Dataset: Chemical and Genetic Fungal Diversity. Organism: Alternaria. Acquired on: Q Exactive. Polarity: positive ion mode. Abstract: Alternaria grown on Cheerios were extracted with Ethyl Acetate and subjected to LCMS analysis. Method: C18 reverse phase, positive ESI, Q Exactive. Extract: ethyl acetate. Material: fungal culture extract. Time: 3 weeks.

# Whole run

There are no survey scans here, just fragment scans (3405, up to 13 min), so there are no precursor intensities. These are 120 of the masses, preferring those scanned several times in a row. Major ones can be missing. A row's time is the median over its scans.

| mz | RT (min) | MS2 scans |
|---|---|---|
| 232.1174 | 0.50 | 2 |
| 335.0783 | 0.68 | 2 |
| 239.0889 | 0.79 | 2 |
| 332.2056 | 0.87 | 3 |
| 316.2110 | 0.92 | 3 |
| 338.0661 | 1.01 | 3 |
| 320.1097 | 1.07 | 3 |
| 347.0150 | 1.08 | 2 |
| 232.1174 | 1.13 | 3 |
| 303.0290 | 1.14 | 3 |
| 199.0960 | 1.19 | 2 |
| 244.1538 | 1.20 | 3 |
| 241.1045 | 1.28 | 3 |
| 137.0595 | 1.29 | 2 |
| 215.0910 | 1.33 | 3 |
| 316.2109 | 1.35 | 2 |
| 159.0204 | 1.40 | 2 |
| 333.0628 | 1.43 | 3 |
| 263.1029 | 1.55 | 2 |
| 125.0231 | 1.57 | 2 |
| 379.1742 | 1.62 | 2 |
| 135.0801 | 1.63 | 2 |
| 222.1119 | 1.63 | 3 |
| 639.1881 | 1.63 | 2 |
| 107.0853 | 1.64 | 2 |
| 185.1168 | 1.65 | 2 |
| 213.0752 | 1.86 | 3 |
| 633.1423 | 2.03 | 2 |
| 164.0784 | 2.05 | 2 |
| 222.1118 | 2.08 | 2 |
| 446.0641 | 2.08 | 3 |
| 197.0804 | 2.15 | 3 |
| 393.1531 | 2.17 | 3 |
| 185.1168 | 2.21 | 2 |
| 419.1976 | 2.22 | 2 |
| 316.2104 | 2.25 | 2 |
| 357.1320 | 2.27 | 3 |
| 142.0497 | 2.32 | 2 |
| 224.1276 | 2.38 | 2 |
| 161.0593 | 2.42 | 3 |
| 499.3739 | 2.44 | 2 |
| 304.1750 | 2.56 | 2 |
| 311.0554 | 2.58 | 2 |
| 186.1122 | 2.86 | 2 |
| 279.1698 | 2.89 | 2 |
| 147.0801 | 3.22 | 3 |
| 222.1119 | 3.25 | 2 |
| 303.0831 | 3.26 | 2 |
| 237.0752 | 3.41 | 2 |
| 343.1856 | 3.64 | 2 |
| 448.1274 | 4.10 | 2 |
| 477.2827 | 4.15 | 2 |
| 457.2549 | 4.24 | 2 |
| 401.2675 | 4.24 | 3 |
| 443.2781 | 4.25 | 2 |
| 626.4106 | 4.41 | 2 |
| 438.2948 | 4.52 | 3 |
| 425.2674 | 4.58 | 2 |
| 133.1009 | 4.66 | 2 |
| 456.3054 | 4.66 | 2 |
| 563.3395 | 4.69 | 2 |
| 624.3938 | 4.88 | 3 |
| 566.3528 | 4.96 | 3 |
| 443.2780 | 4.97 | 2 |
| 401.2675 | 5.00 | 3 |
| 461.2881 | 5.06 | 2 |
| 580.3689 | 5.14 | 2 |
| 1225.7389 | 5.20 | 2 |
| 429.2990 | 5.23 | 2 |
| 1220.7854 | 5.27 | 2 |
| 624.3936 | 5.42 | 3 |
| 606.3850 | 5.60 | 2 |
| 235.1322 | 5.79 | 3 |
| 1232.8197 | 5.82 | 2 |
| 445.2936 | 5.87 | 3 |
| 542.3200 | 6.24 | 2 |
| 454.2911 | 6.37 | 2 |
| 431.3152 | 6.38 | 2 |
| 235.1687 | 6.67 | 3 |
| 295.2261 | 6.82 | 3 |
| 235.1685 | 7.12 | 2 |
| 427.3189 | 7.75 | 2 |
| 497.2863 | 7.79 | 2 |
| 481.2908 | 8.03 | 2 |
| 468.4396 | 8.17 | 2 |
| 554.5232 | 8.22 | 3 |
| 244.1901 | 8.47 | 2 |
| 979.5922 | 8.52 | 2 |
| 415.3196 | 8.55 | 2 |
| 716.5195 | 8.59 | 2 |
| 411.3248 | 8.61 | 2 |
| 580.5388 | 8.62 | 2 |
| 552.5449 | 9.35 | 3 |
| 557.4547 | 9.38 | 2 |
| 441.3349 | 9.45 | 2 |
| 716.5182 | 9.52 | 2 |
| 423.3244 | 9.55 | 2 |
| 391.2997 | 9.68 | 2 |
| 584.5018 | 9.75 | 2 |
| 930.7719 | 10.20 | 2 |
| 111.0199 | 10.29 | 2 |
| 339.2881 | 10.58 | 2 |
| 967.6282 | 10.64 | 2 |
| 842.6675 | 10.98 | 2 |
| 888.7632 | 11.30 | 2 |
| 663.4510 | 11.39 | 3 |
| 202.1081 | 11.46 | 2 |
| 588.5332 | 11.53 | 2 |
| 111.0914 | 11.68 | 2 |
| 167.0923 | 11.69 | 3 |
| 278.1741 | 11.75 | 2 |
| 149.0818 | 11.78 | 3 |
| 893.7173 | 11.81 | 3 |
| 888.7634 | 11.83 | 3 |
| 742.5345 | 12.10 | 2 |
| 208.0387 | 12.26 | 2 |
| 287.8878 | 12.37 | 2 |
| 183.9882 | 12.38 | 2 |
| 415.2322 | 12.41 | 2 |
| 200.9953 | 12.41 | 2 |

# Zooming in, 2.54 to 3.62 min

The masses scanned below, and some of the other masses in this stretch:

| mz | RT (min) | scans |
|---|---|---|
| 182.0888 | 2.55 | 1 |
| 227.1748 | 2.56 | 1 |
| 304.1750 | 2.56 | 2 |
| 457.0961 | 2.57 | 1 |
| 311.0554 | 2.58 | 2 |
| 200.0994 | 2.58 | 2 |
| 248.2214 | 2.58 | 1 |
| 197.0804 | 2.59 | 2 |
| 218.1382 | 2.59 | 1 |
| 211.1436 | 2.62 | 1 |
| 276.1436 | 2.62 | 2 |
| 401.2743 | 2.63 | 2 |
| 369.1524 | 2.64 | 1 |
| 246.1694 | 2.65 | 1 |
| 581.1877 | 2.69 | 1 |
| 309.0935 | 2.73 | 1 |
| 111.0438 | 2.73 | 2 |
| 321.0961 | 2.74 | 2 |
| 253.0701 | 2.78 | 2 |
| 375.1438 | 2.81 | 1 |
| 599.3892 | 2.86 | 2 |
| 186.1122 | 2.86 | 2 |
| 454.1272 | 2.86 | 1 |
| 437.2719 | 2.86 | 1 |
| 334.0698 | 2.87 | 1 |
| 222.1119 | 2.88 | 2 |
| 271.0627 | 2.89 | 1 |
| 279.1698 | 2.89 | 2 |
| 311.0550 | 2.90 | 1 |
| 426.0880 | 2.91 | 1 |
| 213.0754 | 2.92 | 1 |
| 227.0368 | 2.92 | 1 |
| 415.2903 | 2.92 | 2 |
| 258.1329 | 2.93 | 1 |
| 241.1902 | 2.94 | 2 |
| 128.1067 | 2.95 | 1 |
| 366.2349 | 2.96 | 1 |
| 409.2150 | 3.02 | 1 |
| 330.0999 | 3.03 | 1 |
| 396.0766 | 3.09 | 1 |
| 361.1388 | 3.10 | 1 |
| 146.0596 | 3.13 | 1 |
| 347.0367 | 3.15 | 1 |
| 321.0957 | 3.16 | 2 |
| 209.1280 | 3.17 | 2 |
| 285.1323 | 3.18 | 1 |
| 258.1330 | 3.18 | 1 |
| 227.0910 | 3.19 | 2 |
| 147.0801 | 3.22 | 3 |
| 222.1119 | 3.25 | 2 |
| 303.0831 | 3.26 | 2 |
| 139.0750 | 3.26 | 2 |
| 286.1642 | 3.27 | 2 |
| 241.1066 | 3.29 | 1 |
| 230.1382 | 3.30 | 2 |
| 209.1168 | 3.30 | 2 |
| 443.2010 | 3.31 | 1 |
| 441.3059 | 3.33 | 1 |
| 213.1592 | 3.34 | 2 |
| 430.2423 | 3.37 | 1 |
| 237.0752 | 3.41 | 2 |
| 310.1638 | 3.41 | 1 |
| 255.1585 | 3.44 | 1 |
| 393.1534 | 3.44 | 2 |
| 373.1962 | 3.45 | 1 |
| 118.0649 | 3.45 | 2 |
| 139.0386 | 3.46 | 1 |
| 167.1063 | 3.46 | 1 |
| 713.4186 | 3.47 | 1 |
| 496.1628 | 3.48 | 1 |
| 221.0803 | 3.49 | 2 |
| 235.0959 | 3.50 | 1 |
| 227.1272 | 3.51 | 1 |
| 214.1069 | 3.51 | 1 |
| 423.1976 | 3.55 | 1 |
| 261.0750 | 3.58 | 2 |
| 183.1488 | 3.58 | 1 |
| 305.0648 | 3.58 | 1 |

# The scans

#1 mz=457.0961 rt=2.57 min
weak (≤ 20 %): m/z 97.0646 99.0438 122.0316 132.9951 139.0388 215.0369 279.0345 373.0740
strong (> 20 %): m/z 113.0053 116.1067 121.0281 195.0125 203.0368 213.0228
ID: Low-mass fragments fit 139.0388 C7H7O3+, 116.1067 C6H14NO+, 99.0438 C5H7O2+, 97.0646 C6H9O+.

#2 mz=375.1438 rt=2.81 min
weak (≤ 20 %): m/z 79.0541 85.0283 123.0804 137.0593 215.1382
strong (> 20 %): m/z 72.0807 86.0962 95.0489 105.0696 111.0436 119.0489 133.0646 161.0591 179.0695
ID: Formula candidates: C21H19N4O3+ 0.56. Under C21H19N4O3+: assigned ions: 179.0695 C10H11O3+, 161.0591 C10H9O2+, 137.0593 C8H9O2+, 133.0646 C9H9O+, 123.0804 C8H11O+, 119.0489 C8H7O+, 111.0436 C6H7O2+, 105.0696 C8H9+, 95.0489 C6H7O+, 85.0283 C4H5O2+, 79.0541 C6H7+, 72.0807 C4H10N+.

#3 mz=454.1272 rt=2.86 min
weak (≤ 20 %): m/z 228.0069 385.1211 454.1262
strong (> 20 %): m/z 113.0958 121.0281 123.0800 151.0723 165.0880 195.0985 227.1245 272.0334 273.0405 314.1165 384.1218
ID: Low-mass fragments fit 123.0800 C8H11O+, 113.0958 C7H13O+.

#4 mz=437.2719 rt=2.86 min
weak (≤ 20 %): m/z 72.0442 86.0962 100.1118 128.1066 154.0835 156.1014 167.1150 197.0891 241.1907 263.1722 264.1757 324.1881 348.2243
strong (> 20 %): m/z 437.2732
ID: Tentative composition C20H38N4NaO5+. (p = 0.69).
Assigned peaks:
72.0442 C3H6NO+
86.0962 C5H12N+
100.1118 C6H14N+
128.1066 C7H14NO+
154.0835 C6H13NNaO2+
156.1014 C8H14NO2+
167.1150 C7H16N2NaO+
197.0891 C7H14N2NaO3+
241.1907 C13H25N2O2+
263.1722 C13H24N2NaO2+
324.1881 C14H27N3NaO4+
348.2243 C17H31N3NaO3+ loss of C3H7NO2
437.2732 C20H38N4NaO5+ (precursor)

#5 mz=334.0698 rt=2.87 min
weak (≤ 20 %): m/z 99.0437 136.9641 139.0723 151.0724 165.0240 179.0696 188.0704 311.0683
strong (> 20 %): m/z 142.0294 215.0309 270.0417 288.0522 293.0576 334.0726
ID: Low-mass fragments fit 99.0437 C5H7O2+.

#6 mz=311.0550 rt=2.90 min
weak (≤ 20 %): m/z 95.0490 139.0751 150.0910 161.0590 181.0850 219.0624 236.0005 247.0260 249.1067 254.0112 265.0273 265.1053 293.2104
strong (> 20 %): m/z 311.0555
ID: Tentative composition C12H16NaO6S+. This ion alone may not settle the call.

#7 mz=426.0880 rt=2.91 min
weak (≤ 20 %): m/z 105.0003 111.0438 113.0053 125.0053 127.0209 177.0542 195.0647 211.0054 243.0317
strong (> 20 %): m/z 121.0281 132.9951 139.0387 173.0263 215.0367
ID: Likely formula C15H20O9S2 ([M+NH4]+, ion C15H24NO9S2+). (p = 0.81).
Assigned peaks:
105.0003 C3H5O2S+
111.0438 C6H7O2+
113.0053 C5H5OS+
121.0281 C7H5O2+
125.0053 C6H5OS+
127.0209 C6H7OS+
132.9951 C4H5O3S+
139.0387 C7H7O3+
173.0263 C7H9O3S+
177.0542 C10H9O3+
195.0647 C10H11O4+
211.0054 C9H7O4S+
215.0367 C9H11O4S+
243.0317 C10H11O5S+

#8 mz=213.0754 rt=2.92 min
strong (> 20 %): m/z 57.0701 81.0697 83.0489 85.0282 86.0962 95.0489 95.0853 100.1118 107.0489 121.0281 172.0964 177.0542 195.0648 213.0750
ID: Losses from the precursor: H2O to 195.0648, 2 H2O to 177.0542. Low-mass fragments fit 107.0489 C7H7O+, 95.0853 C7H11+, 95.0489 C6H7O+, 85.0282 C4H5O2+, 83.0489 C5H7O+, 81.0697 C6H9+, 57.0701 C4H9+.

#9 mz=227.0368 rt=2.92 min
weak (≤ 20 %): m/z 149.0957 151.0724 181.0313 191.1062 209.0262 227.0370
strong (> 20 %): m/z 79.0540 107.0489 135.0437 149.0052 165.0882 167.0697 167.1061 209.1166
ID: Tentative composition C10H11O4S+. (p = 0.56).
Candidates for C10H10O4S [M+H]+, with the chance of each:
2-(1-hydroxy-2-oxo-2-phenylethyl)sulfanylacetic acid, O=C(O)CSC(O)C(=O)c1ccccc1 0.11
something else 0.89
Assigned peaks:
79.0540 C6H7+
107.0489 C7H7O+
135.0437 C8H7O2+ loss of C2H4O2S
149.0052 C8H5OS+ loss of C2H6O3
167.0697 C9H11O3+ loss of COS
181.0313 C9H9O2S+ loss of CH2O2
209.0262 C10H9O3S+ loss of H2O
227.0370 C10H11O4S+ (precursor)

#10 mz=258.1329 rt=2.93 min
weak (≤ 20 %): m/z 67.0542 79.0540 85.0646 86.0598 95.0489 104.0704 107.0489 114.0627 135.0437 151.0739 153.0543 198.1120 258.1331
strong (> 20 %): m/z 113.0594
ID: Tentative composition C12H20NO5+. (p = 0.58).
Assigned peaks:
85.0646 C5H9O+
86.0598 C4H8NO+
95.0489 C6H7O+
107.0489 C7H7O+
113.0594 C6H9O2+
135.0437 C8H7O2+
153.0543 C8H9O3+
198.1120 C10H16NO3+ loss of C2H4O2
258.1331 C12H20NO5+ (precursor)

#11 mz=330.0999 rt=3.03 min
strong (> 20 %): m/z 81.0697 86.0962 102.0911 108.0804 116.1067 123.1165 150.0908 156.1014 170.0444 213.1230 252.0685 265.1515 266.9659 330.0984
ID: Formula candidates: C14H20NO6S+ 0.58; C16H17N3O3P+ 0.09. If right, neutral C14H19NO6S, [M+H]+. Under C14H20NO6S+: assigned product ions: 252.0685 C12H14NO3S+, 170.0444 C7H8NO4+, 156.1014 C8H14NO2+, 150.0908 C9H12NO+, 123.1165 C9H15+, 116.1067 C6H14NO+, 108.0804 C7H10N+, 102.0911 C5H12NO+, 86.0962 C5H12N+, 81.0697 C6H9+.

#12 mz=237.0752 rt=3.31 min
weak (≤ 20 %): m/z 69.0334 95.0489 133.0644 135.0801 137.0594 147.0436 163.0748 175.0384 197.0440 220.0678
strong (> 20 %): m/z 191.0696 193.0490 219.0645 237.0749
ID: Composition C12H13O5+; not identified further. (p = 1.00). Class: Organooxygen compounds.
Assigned peaks:
69.0334 C4H5O+
95.0489 C6H7O+
133.0644 C9H9O+
135.0801 C9H11O+
147.0436 C9H7O2+ loss of C3H6O3
163.0748 C10H11O2+ loss of C2H2O3
191.0696 C11H11O3+ loss of CH2O2
193.0490 C10H9O4+ loss of C2H4O
197.0440 C9H9O5+ loss of C3H4
219.0645 C12H11O4+ loss of H2O
237.0749 C12H13O5+ (precursor)

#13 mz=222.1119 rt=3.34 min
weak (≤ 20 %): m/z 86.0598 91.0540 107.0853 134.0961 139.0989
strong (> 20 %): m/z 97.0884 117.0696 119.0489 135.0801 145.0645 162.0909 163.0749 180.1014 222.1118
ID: Composition C12H16NO3+; not identified further. (p = 1.00).
Assigned peaks:
86.0598 C4H8NO+
91.0540 C7H7+
107.0853 C8H11+
117.0696 C9H9+
119.0489 C8H7O+
134.0961 C9H12N+ loss of C3H4O3
135.0801 C9H11O+ loss of C3H5NO2
145.0645 C10H9O+ loss of C2H7NO2
162.0909 C10H12NO+ loss of C2H4O2
163.0749 C10H11O2+ loss of C2H5NO
180.1014 C10H14NO2+ loss of C2H2O
222.1118 C12H16NO3+ (precursor)

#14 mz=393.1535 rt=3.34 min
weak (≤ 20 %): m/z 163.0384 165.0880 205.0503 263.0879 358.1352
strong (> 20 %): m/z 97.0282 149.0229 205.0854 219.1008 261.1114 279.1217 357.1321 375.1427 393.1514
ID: Likely formula C20H24O8 ([M+H]+, ion C20H25O8+). (p = 0.91).
Assigned peaks:
97.0282 C5H5O2+
149.0229 C8H5O3+
163.0384 C9H7O3+
205.0854 C12H13O3+
219.1008 C13H15O3+
261.1114 C15H17O4+
279.1217 C15H19O5+
357.1321 C20H21O6+ loss of 2 H2O
375.1427 C20H23O7+ loss of H2O
393.1514 C20H25O8+ (precursor)

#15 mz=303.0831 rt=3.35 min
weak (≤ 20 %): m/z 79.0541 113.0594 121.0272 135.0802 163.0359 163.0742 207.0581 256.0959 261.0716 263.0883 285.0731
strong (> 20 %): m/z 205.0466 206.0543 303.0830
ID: Likely formula C14H16O6 ([M+Na]+, ion C14H16NaO6+). (p = 0.95).
Candidates for C14H16O6 [M+Na]+, with the chance of each:
COc1cc(C(C)(O)C2OC(=O)C=C2C)oc(=O)c1C (in silico) 0.14
COC1=CC(=O)OC2(C)C1C1C(OC)=CC(=O)OC12C 0.04
something else 0.82
Assigned peaks:
113.0594 C6H9O2+
163.0359 C7H8NaO3+
205.0466 C9H10NaO4+ loss of C5H6O2
206.0543 C9H11NaO4+•
303.0830 C14H16NaO6+ (precursor)

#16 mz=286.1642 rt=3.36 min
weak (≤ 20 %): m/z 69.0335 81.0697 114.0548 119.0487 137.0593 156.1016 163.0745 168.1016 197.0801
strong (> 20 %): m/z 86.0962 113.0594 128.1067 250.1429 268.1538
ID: Likely formula C14H23NO5 ([M+H]+, ion C14H24NO5+). (p = 0.80).
Assigned peaks:
69.0335 C4H5O+
81.0697 C6H9+
86.0962 C5H12N+
113.0594 C6H9O2+
114.0548 C5H8NO2+
119.0487 C8H7O+
128.1067 C7H14NO+
137.0593 C8H9O2+
156.1016 C8H14NO2+
168.1016 C9H14NO2+
197.0801 C10H13O4+ loss of C4H11NO
250.1429 C14H20NO3+ loss of 2 H2O
268.1538 C14H22NO4+ loss of H2O

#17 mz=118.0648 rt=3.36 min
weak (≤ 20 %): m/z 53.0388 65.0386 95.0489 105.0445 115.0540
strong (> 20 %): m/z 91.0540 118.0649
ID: Composition C8H8N+; not identified further. (p = 1.00).
Assigned peaks:
91.0540 C7H7+ loss of HCN
118.0649 C8H8N+ (precursor)

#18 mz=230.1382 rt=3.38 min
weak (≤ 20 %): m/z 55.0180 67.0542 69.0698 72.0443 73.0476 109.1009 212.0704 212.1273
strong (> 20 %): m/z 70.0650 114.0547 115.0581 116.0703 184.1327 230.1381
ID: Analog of 3-hydroxynonanoyl proline (CCCCCCC(O)CC(=O)N1CCCC1C(=O)O); mass difference -42.0470, -C3H6. (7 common, 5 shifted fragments) That gives C11H19NO4 ([M+H]+). The scaffold is a hypothesis.
Assigned peaks:
55.0180 C3H3O+
67.0542 C5H7+
69.0698 C5H9+
70.0650 C4H8N+
114.0547 C5H8NO2+
116.0703 C5H10NO2+
184.1327 C10H18NO2+ loss of CH2O2
212.1273 C11H18NO3+ loss of H2O
230.1381 C11H20NO4+ (precursor)

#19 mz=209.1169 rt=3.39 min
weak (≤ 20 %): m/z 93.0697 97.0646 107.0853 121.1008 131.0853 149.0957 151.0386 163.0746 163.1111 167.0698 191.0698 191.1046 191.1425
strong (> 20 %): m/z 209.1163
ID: The ion is best explained as C12H17O3+.
Assigned peaks:
93.0697 C7H9+
97.0646 C6H9O+
107.0853 C8H11+
121.1008 C9H13+ loss of C3H4O3
131.0853 C10H11+ loss of C2H6O3
149.0957 C10H13O+ loss of C2H4O2
151.0386 C8H7O3+ loss of C4H10
163.0746 C10H11O2+ loss of C2H6O
163.1111 C11H15O+ loss of CH2O2
167.0698 C9H11O3+ loss of C3H6
209.1163 C12H17O3+ (precursor)

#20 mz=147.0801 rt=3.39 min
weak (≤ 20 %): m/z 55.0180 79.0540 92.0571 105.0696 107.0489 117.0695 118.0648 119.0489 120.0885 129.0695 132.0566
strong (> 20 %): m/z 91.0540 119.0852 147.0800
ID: Composition C10H11O+; not identified further. (p = 1.00).
Assigned peaks:
55.0180 C3H3O+ loss of C7H8
79.0540 C6H7+ loss of C4H4O
91.0540 C7H7+ loss of C3H4O
105.0696 C8H9+ loss of C2H2O
107.0489 C7H7O+ loss of C3H4
117.0695 C9H9+ loss of CH2O
119.0489 C8H7O+ loss of C2H4
119.0852 C9H11+ loss of CO
129.0695 C10H9+ loss of H2O
132.0566 C9H8O+•
147.0800 C10H11O+ (precursor)

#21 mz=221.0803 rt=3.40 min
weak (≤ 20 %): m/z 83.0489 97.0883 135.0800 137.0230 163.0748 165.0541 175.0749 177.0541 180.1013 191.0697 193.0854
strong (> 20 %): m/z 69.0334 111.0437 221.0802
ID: Composition C12H13O4+; not identified further. (p = 0.99).
Assigned peaks:
69.0334 C4H5O+
83.0489 C5H7O+
111.0437 C6H7O2+
135.0800 C9H11O+ loss of C3H2O3
137.0230 C7H5O3+ loss of C5H8O
163.0748 C10H11O2+ loss of C2H2O2
165.0541 C9H9O3+ loss of C3H4O
177.0541 C10H9O3+ loss of C2H4O
191.0697 C11H11O3+ loss of CH2O
193.0854 C11H13O3+ loss of CO
221.0802 C12H13O4+ (precursor)

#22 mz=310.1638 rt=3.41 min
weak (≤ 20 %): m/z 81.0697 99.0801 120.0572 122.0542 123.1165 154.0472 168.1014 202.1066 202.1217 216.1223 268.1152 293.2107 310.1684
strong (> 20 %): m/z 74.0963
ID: Tentative composition C16H24NO5+. (p = 0.59).
Assigned peaks:
74.0963 C4H12N+
81.0697 C6H9+
120.0572 C8H8O+•
123.1165 C9H15+
202.1066 C9H16NO4+
202.1217 C13H16NO+
216.1223 C10H18NO4+ loss of C6H6O

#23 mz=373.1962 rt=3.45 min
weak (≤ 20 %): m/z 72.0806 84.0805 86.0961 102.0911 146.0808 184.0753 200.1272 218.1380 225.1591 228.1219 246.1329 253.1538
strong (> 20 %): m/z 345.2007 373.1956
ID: Composition C17H29N2O7+; not identified further. (p = 0.93).
Assigned peaks:
72.0806 C4H10N+
84.0805 C5H10N+
86.0961 C5H12N+
102.0911 C5H12NO+
146.0808 C6H12NO3+
184.0753 C12H10NO+
200.1272 C10H18NO3+
218.1380 C10H20NO4+
225.1591 C12H21N2O2+
228.1219 C11H18NO4+
246.1329 C11H20NO5+
253.1538 C13H21N2O3+
345.2007 C16H29N2O6+ loss of CO
373.1956 C17H29N2O7+ (precursor)

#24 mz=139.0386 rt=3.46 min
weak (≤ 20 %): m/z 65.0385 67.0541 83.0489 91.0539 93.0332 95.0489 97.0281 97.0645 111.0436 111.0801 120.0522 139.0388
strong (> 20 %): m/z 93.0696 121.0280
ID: Composition C7H7O3+; not identified further. Possibly formed in the source. (p = 1.00).
Assigned peaks:
65.0385 C5H5+ loss of C2H2O3
67.0541 C5H7+ loss of C2O3
83.0489 C5H7O+ loss of C2O2
93.0332 C6H5O+ loss of CH2O2
95.0489 C6H7O+ loss of CO2
97.0281 C5H5O2+ loss of C2H2O
111.0436 C6H7O2+ loss of CO
121.0280 C7H5O2+ loss of H2O
139.0388 C7H7O3+ (precursor)

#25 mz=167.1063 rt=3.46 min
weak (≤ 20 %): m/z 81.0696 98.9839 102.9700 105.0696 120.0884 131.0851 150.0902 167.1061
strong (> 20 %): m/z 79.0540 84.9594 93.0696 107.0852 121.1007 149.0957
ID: Composition C10H15O2+; not identified further. (p = 1.00).
Assigned peaks:
79.0540 C6H7+ loss of C4H8O2
81.0696 C6H9+ loss of C4H6O2
93.0696 C7H9+ loss of C3H6O2
105.0696 C8H9+ loss of C2H6O2
107.0852 C8H11+ loss of C2H4O2
121.1007 C9H13+ loss of CH2O2
131.0851 C10H11+ loss of 2 H2O
149.0957 C10H13O+ loss of H2O
167.1061 C10H15O2+ (precursor)

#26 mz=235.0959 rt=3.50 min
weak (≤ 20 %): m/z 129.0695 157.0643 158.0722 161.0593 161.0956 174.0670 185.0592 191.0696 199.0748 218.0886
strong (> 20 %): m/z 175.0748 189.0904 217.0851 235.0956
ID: Likely formula C13H14O4 ([M+H]+, ion C13H15O4+). (p = 0.94).
Assigned peaks:
129.0695 C10H9+
161.0956 C11H13O+ loss of C2H2O3
174.0670 C11H10O2+•
175.0748 C11H11O2+ loss of C2H4O2
185.0592 C12H9O2+
189.0904 C12H13O2+ loss of CH2O2
191.0696 C11H11O3+ loss of C2H4O
217.0851 C13H13O3+ loss of H2O
235.0956 C13H15O4+ (precursor)

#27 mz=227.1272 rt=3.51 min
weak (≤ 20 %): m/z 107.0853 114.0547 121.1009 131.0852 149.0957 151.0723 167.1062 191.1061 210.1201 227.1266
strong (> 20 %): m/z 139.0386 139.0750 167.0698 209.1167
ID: Likely formula C12H18O4 ([M+H]+, ion C12H19O4+). (p = 0.97). Class: Pyrans.
Candidates for C12H18O4 [M+H]+, with the chance of each:
Scopupyrone, COc1cc(C(C)CC(C)O)oc(=O)c1C 0.31
something else 0.69
Assigned peaks:
107.0853 C8H11+
121.1009 C9H13+
131.0852 C10H11+
139.0386 C7H7O3+ loss of C5H12O
139.0750 C8H11O2+ loss of C4H8O2
149.0957 C10H13O+ loss of C2H6O3
167.0698 C9H11O3+ loss of C3H8O
167.1062 C10H15O2+ loss of C2H4O2
191.1061 C12H15O2+ loss of 2 H2O
209.1167 C12H17O3+ loss of H2O
227.1266 C12H19O4+ (precursor)

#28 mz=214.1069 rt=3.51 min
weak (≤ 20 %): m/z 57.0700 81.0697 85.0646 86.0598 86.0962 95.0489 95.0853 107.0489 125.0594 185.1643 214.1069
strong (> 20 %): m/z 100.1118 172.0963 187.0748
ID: Composition C10H16NO4+; not identified further. (p = 1.00).
Assigned peaks:
57.0700 C4H9+
81.0697 C6H9+
85.0646 C5H9O+
86.0598 C4H8NO+
86.0962 C5H12N+
95.0489 C6H7O+
95.0853 C7H11+
100.1118 C6H14N+
107.0489 C7H7O+
125.0594 C7H9O2+ loss of C3H7NO2
172.0963 C8H14NO3+ loss of C2H2O
214.1069 C10H16NO4+ (precursor)

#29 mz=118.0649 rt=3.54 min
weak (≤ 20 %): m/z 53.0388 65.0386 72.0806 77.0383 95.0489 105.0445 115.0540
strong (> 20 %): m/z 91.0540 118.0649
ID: Composition C8H8N+; not identified further. (p = 1.00).
Assigned peaks:
53.0388 C4H5+ loss of C4H3N
91.0540 C7H7+ loss of HCN

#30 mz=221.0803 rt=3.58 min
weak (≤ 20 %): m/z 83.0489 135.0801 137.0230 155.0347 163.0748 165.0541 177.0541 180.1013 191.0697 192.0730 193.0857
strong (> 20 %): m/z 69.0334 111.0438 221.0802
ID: Composition C12H13O4+; not identified further. (p = 0.99).
Assigned peaks:
69.0334 C4H5O+
83.0489 C5H7O+
111.0438 C6H7O2+
135.0801 C9H11O+ loss of C3H2O3
137.0230 C7H5O3+ loss of C5H8O
163.0748 C10H11O2+ loss of C2H2O2
165.0541 C9H9O3+ loss of C3H4O
177.0541 C10H9O3+ loss of C2H4O
191.0697 C11H11O3+ loss of CH2O
193.0857 C11H13O3+ loss of CO
221.0802 C12H13O4+ (precursor)

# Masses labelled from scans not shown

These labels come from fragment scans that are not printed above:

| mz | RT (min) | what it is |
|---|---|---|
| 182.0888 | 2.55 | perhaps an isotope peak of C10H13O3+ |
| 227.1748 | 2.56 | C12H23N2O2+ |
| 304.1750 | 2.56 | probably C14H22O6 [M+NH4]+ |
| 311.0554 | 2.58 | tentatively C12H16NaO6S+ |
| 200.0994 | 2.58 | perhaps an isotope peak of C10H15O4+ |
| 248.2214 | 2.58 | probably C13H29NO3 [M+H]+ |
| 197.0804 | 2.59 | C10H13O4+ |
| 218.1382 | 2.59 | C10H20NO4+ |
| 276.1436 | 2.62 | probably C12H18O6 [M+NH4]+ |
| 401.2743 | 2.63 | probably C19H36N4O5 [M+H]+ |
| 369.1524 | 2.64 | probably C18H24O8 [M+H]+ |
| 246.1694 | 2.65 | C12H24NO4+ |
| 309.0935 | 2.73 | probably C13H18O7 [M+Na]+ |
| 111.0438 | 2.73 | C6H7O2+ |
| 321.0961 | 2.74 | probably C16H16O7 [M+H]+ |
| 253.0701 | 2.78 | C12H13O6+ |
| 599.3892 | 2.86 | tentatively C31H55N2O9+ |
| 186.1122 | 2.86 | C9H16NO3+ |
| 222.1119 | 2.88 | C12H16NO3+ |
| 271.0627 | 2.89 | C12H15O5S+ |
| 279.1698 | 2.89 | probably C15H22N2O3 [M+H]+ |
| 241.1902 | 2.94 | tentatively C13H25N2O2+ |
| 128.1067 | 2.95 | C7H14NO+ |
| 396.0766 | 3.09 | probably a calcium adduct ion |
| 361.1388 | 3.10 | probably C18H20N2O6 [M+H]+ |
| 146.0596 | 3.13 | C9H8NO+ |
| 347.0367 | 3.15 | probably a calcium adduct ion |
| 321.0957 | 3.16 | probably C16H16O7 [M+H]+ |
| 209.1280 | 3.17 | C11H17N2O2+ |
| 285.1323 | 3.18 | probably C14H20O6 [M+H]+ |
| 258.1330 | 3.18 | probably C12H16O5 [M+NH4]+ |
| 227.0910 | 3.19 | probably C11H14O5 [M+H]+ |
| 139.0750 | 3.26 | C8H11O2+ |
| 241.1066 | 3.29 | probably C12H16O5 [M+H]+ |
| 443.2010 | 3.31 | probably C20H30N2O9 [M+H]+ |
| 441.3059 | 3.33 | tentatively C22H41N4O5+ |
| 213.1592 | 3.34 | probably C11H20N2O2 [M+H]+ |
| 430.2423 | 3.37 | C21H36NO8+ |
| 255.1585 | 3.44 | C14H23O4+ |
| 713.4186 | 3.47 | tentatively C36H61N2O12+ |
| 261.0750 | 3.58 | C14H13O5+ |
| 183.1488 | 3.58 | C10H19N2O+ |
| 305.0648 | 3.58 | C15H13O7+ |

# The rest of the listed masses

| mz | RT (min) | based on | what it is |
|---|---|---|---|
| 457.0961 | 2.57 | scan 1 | no label |
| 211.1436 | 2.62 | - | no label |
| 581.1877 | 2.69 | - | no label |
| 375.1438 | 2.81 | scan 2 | no label |
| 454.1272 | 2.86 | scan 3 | no label |
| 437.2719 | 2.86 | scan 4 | tentatively C20H38N4NaO5+ |
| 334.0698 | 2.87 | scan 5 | no label |
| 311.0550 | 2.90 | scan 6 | tentatively C12H16NaO6S+ |
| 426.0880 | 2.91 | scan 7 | probably C15H20O9S2 [M+NH4]+ |
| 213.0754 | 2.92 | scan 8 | no label |
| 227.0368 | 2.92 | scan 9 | tentatively C10H11O4S+ |
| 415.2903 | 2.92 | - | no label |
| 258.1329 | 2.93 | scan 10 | tentatively C12H20NO5+ |
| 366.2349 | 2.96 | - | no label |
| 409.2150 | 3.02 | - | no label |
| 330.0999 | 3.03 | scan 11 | no label |
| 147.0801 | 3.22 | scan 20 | C10H11O+ |
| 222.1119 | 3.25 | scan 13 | C12H16NO3+ |
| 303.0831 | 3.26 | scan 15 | probably C14H16O6 [M+Na]+ |
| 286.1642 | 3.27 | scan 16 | probably C14H23NO5 [M+H]+ |
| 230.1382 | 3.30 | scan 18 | probably C11H19NO4 [M+H]+ |
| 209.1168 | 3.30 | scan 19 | C12H17O3+ |
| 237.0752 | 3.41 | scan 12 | C12H13O5+ |
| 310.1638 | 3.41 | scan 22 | tentatively C16H24NO5+ |
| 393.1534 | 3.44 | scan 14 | probably C20H24O8 [M+H]+ |
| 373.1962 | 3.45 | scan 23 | C17H29N2O7+ |
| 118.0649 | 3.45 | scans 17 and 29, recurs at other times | C8H8N+ (perhaps background, or a peak's tail) |
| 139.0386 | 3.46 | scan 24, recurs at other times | C7H7O3+ (perhaps background, or a peak's tail) |
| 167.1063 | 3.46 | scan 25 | C10H15O2+ |
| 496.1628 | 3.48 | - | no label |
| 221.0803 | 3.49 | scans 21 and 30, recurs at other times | C12H13O4+ (perhaps background, or a peak's tail) |
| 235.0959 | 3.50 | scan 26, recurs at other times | probably C13H14O4 [M+H]+ (perhaps background, or a peak's tail) |
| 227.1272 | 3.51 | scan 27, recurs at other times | probably C12H18O4 [M+H]+ (perhaps background, or a peak's tail) |
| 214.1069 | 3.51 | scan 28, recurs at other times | C10H16NO4+ (perhaps background, or a peak's tail) |
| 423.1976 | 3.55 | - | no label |